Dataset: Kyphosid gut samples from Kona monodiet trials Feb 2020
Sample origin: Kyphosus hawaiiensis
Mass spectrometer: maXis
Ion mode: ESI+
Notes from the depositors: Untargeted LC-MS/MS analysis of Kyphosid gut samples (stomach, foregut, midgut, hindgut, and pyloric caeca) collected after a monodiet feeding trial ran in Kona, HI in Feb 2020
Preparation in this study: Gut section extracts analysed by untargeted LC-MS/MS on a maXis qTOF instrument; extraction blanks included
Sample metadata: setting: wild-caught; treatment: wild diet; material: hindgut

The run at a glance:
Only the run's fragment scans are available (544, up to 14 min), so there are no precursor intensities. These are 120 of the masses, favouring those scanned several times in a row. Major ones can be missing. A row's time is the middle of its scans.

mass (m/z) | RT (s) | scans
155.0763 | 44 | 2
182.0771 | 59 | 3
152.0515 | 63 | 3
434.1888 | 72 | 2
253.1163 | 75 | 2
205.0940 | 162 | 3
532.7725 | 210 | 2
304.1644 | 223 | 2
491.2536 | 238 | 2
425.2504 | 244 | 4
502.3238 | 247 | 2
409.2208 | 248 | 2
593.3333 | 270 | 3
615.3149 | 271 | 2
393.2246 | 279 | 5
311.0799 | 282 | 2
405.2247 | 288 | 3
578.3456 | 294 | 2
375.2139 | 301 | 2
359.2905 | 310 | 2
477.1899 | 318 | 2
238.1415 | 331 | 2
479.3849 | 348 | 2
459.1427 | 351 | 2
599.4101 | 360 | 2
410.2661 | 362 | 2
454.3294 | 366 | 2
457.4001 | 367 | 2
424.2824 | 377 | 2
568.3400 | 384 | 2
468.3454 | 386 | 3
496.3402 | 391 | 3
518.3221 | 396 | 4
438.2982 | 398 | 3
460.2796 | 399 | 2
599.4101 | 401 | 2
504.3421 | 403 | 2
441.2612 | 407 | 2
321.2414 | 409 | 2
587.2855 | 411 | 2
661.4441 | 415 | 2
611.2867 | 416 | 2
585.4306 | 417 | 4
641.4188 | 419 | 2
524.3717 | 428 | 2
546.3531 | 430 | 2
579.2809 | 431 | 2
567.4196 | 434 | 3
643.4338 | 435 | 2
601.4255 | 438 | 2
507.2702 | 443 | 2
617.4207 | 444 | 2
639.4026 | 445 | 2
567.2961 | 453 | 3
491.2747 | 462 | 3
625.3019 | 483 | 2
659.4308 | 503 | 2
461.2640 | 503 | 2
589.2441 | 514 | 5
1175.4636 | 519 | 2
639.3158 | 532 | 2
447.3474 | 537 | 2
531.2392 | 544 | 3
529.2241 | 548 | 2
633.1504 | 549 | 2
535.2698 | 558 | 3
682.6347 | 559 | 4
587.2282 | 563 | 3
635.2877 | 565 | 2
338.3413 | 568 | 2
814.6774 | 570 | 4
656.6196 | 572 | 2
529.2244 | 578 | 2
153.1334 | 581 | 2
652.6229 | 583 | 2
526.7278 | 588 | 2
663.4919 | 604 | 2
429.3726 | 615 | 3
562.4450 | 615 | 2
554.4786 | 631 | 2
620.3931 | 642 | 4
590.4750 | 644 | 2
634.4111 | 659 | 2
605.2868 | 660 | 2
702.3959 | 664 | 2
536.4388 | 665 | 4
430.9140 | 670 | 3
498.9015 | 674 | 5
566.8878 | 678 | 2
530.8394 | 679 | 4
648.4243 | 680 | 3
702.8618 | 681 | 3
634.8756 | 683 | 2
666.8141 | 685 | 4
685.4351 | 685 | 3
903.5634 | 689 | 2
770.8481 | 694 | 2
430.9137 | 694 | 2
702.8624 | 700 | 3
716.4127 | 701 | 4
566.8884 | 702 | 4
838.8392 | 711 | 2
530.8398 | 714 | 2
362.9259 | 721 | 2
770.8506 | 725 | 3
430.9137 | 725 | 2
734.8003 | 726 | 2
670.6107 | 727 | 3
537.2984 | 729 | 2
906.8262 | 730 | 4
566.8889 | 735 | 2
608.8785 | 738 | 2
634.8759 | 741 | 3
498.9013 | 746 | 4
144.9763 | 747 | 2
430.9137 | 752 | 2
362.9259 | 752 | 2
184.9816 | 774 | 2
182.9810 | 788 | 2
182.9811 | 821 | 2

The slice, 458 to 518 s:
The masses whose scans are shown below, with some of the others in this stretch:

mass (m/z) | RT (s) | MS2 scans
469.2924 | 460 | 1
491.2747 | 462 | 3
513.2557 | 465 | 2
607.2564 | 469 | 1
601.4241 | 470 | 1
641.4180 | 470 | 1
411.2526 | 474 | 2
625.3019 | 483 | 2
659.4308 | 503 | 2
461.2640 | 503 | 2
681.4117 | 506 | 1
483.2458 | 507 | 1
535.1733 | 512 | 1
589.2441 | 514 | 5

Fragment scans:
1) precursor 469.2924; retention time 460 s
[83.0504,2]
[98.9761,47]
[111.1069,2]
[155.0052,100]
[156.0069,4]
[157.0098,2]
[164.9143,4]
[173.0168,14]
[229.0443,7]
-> A weak lead: LPG O-16:1, C22H45O8P, [M+H]+. A better scan would help confirm this. (p = 0.64)

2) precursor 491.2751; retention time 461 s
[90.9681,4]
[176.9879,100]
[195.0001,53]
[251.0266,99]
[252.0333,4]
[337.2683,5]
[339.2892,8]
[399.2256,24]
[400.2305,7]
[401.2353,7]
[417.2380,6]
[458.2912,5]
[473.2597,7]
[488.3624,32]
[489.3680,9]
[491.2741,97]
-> Elutes with scan 1, and together they fit one molecule, C22H45O8P, as [M+H]+ there and [M+Na]+ here. The ion is then C22H45NaO8P+.

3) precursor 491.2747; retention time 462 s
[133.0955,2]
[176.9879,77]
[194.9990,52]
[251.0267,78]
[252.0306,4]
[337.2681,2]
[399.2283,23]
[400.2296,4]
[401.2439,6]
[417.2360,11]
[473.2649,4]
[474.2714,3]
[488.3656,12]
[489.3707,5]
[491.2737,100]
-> Appears at about the same time as scan 1, and the two masses fit one molecule, C22H45O8P, as [M+H]+ there and [M+Na]+ here. The ion is then C22H45NaO8P+.

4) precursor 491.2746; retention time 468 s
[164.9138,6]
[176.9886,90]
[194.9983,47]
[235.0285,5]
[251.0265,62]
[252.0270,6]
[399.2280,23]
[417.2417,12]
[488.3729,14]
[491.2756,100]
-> Elutes with scan 1, and together they fit one molecule, C22H45O8P, as [M+H]+ there and [M+Na]+ here. That would make the ion C22H45NaO8P+.

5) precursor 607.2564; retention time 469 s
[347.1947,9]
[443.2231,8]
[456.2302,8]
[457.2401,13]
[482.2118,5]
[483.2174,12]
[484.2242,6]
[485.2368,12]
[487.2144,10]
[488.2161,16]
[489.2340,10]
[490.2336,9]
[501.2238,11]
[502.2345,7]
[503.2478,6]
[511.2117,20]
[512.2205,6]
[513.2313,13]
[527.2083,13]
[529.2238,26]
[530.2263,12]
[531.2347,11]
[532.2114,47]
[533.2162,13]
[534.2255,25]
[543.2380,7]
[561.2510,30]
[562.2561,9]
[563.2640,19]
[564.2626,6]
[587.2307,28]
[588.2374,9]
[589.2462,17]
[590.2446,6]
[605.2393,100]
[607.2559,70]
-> C35H35N4O6+; most likely C35H34N4O6 as [M+H]+. No structure assigned. (p = 0.97). Likely class: Tetrapyrroles and derivatives.
Annotated peaks: 607.2559 C35H35N4O6+ (precursor); 589.2462 C35H33N4O5+ loss of H2O; 563.2640 C34H35N4O4+ loss of CO2; 561.2510 C34H33N4O4+ loss of CH2O2; 543.2380 C34H31N4O3+ loss of CH2O2 + H2O; 534.2255 C34H32NO5+ loss of CH3N3O; 532.2114 C34H30NO5+ loss of CH5N3O; 529.2238 C33H29N4O3+ loss of C2H6O3; 527.2083 C33H27N4O3+; 513.2313 C33H29N4O2+ loss of C2H6O4; 502.2345 C29H32N3O5+; 501.2238 C29H31N3O5+•; 488.2161 C28H30N3O5+; 484.2242 C29H30N3O4+; 482.2118 C34H28NO2+; 347.1947 C19H27N2O4+
Structure candidates for C35H34N4O6 [M+H]+, most likely first: C=Cc1c(C)c2cc3nc(cc4[nH]c(cc5nc(cc1[nH]2)C(C)=C5CCC(=O)O)c(C)c4C=CC(=O)O)C(CCC(=O)O)=C3C, p=0.29; C=CC1=C(C)C2=NC1=CC1=NC(=CC3=NC(=C(CC(=O)OC)C4=NC(=C2)C(C)=C4CCC(=O)O)C(C(=O)O)=C3C)C(CC)=C1C (in silico), p=0.05; other, p=0.66

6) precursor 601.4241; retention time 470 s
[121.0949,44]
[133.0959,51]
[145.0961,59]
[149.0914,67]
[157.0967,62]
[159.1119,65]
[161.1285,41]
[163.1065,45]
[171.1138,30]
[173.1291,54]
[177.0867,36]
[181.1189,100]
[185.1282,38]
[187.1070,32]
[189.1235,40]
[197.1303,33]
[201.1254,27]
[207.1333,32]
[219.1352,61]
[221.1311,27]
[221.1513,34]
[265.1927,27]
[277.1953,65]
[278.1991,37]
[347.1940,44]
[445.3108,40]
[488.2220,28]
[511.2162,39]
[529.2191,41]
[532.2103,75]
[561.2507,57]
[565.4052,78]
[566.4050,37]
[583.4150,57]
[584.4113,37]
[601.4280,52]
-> Ion formula probably C40H57O4+. A better scan would help confirm this. Much of the strong signal is not assigned to this ion.

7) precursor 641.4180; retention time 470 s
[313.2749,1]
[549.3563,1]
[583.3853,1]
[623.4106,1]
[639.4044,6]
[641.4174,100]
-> Candidate ion formulas, none certain: C42H57O5+ 0.69. If C42H57O5+: assigned ions: 623.4106 C42H55O4+, 549.3563 C35H49O5+, 313.2749 C19H37O3+.

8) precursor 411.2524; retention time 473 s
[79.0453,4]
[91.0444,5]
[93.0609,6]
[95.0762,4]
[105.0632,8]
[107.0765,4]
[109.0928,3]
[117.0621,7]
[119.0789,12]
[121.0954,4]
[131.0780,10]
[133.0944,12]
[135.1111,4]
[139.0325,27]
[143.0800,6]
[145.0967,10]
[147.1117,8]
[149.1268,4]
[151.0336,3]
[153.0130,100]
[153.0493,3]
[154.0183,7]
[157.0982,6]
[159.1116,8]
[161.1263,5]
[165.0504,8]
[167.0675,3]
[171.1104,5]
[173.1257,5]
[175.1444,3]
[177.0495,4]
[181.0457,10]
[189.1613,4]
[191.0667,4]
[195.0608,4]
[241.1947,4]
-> Ion formula probably C26H35O4+. A better scan would help confirm this. Much of the strong signal is not assigned to this ion.

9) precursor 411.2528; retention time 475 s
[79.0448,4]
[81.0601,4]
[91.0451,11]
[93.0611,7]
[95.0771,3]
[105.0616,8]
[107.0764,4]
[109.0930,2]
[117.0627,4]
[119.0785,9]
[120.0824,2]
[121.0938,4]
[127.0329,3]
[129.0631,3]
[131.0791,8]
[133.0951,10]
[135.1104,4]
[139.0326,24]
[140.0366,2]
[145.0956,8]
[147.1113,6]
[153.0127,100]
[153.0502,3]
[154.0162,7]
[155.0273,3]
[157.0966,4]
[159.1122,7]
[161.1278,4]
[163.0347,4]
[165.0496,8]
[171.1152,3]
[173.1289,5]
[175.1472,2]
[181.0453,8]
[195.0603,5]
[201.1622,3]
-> Ion formula C26H35O4+; adduct and structure open. A better scan would help confirm this. Much of the strong signal is not assigned to this ion.

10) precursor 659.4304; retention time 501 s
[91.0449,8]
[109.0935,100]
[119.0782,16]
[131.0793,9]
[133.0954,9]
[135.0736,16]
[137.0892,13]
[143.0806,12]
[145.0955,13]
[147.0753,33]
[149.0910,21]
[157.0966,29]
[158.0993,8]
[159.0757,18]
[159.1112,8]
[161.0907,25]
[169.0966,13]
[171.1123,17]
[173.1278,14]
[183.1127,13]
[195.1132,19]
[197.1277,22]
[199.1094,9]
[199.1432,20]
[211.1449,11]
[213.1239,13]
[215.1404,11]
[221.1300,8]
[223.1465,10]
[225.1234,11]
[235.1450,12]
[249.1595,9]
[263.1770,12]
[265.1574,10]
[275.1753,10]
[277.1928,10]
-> Ion formula probably C42H59O6+. A better scan would help confirm this. Much of the strong signal is not assigned to this ion.

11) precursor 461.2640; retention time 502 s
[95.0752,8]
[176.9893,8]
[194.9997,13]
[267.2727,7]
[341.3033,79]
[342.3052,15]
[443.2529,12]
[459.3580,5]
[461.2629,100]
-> Ion formula C21H43NaO7P+; adduct and structure open.

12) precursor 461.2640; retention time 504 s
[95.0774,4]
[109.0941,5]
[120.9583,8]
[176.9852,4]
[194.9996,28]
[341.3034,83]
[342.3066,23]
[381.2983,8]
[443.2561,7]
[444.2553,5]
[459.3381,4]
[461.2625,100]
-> Ion formula C21H43NaO7P+; adduct and structure open.

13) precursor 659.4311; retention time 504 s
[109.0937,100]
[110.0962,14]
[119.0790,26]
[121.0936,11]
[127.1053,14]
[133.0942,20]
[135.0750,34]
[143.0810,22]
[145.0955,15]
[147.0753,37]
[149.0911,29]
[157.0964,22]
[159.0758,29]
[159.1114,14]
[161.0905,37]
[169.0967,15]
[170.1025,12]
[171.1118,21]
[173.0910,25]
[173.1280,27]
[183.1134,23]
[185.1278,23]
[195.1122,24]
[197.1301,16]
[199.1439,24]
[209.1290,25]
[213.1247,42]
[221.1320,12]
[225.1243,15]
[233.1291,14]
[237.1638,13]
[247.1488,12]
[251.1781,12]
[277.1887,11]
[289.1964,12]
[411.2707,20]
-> Ion formula probably C42H59O6+. Much of the strong signal is not assigned to this ion.

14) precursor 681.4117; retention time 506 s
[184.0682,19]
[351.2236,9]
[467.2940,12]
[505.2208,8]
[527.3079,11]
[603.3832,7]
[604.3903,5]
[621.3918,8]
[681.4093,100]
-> Ion formula C42H58NaO6+; adduct and structure open. A better scan would help confirm this.

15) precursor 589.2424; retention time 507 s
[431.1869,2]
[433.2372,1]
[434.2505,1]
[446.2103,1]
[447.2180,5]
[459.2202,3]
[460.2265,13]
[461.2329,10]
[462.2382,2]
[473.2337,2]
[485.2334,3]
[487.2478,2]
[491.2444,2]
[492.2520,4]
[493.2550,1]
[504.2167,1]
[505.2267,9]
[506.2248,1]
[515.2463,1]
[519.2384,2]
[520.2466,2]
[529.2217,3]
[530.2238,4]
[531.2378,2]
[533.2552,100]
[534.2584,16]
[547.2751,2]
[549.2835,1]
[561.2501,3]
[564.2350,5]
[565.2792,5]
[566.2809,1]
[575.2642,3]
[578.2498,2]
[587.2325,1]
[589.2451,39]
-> C35H33N4O5+; most likely C35H32N4O5 as [M+H]+. No structure assigned. A better scan would help confirm this. (p = 0.76).
Annotated peaks: 589.2451 C35H33N4O5+ (precursor); 533.2552 C33H33N4O3+ loss of C2O2; 460.2265 C32H30NO2+
Structure candidates for C35H32N4O5 [M+H]+, most likely first: C=Cc1c(C)c2cc3nc(c4c5[nH]c(cc6nc(cc1[nH]2)C(C)=C6CC)c(C)c5C(=O)C4C(=O)OC)C(C=CC(=O)O)=C3C, p=0.28; other, p=0.72

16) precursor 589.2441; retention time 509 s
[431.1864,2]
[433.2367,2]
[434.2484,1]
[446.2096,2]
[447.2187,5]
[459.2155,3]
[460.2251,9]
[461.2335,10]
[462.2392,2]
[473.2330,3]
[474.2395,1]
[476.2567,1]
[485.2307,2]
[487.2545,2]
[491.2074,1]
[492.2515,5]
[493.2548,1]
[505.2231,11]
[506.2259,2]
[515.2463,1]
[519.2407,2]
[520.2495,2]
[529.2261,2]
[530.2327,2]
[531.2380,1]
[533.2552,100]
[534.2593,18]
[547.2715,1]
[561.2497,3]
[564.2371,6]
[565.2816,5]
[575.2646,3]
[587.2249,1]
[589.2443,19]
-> C35H33N4O5+; most likely C35H32N4O5 as [M+H]+. No structure assigned. (p = 0.80). Likely class: Tetrapyrroles and derivatives. A better scan would help confirm this.
Annotated peaks: 589.2443 C35H33N4O5+ (precursor); 533.2552 C33H33N4O3+ loss of C2O2; 505.2231 C31H29N4O3+ loss of C4H4O2
Structure candidates for C35H32N4O5 [M+H]+, most likely first: C=Cc1c(C)c2cc3nc(c4c5[nH]c(cc6nc(cc1[nH]2)C(C)=C6CC)c(C)c5C(=O)C4C(=O)OC)C(C=CC(=O)O)=C3C, p=0.28; other, p=0.72

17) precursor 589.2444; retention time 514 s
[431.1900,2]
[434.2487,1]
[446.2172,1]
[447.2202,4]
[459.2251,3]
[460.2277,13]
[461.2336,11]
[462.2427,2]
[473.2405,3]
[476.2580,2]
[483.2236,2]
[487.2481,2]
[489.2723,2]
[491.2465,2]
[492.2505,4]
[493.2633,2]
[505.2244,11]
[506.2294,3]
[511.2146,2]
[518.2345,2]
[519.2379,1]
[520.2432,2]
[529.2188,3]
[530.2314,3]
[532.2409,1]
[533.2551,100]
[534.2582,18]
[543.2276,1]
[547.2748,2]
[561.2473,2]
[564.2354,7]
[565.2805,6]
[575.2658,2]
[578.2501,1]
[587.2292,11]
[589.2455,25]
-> C35H33N4O5+; most likely C35H32N4O5 as [M+H]+. No structure assigned. A better scan would help confirm this. (p = 0.87).
Annotated peaks: 589.2455 C35H33N4O5+ (precursor); 533.2551 C33H33N4O3+ loss of C2O2; 505.2244 C31H29N4O3+ loss of C4H4O2; 460.2277 C32H30NO2+
Structure candidates for C35H32N4O5 [M+H]+, most likely first: C=Cc1c(C)c2cc3nc(c4c5[nH]c(cc6nc(cc1[nH]2)C(C)=C6CC)c(C)c5C(=O)C4C(=O)OC)C(C=CC(=O)O)=C3C, p=0.31; other, p=0.69

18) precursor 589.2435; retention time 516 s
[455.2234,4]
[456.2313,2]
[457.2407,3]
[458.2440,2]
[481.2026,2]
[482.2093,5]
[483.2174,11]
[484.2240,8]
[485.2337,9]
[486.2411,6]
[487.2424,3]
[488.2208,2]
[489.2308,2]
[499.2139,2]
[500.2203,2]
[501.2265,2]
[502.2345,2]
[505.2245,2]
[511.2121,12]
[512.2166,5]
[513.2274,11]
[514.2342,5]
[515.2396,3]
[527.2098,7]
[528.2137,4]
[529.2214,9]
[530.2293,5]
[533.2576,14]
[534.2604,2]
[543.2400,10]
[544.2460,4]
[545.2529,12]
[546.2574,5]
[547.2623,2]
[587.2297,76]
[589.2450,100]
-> Ion formula probably C35H33N4O5+. (p = 0.58).
Annotated peaks: 589.2450 C35H33N4O5+ (precursor); 545.2529 C34H33N4O3+ loss of CO2; 543.2400 C34H31N4O3+ loss of CH2O2; 533.2576 C33H33N4O3+ loss of C2O2; 529.2214 C33H29N4O3+ loss of C2H4O2; 527.2098 C33H27N4O3+ loss of C2H6O2; 513.2274 C33H29N4O2+ loss of C2H4O3; 511.2121 C33H27N4O2+ loss of C2H6O3; 484.2240 C29H30N3O4+
Structure candidates for C35H32N4O5 [M+H]+, most likely first: C=Cc1c(C)c2cc3nc(c4c5[nH]c(cc6nc(cc1[nH]2)C(C)=C6CC)c(C)c5C(=O)C4C(=O)OC)C(C=CC(=O)O)=C3C, p=0.47; other, p=0.53

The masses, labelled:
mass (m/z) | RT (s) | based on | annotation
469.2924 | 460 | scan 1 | tentatively LPG O-16:1, C22H45O8P [M+H]+
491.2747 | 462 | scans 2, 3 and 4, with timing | probably [M+Na]+ of the molecule that gives 469.2924 (tentatively LPG O-16:1)
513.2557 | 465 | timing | probably [M+2Na-H]+ of the molecule that gives 469.2924 (tentatively LPG O-16:1)
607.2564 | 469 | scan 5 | probably C35H34N4O6 [M+H]+
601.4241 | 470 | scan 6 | tentatively C40H57O4+ (the spectrum may be mixed)
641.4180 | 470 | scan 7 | unlabelled
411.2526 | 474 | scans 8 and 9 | tentatively C26H35O4+ (the spectrum may be mixed)
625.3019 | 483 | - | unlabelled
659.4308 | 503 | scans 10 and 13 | tentatively C42H59O6+ (the spectrum may be mixed)
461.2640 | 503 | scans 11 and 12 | probably C21H43NaO7P+
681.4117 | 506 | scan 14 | probably C42H58NaO6+
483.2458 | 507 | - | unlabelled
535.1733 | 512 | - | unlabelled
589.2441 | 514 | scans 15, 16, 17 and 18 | probably C35H32N4O5 [M+H]+

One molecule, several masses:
- At 460 s, 3 masses probably come from one molecule, tentatively LPG O-16:1 (C22H45O8P): 469.2924 [M+H]+, 491.2747 [M+Na]+ and 513.2557 [M+2Na-H]+.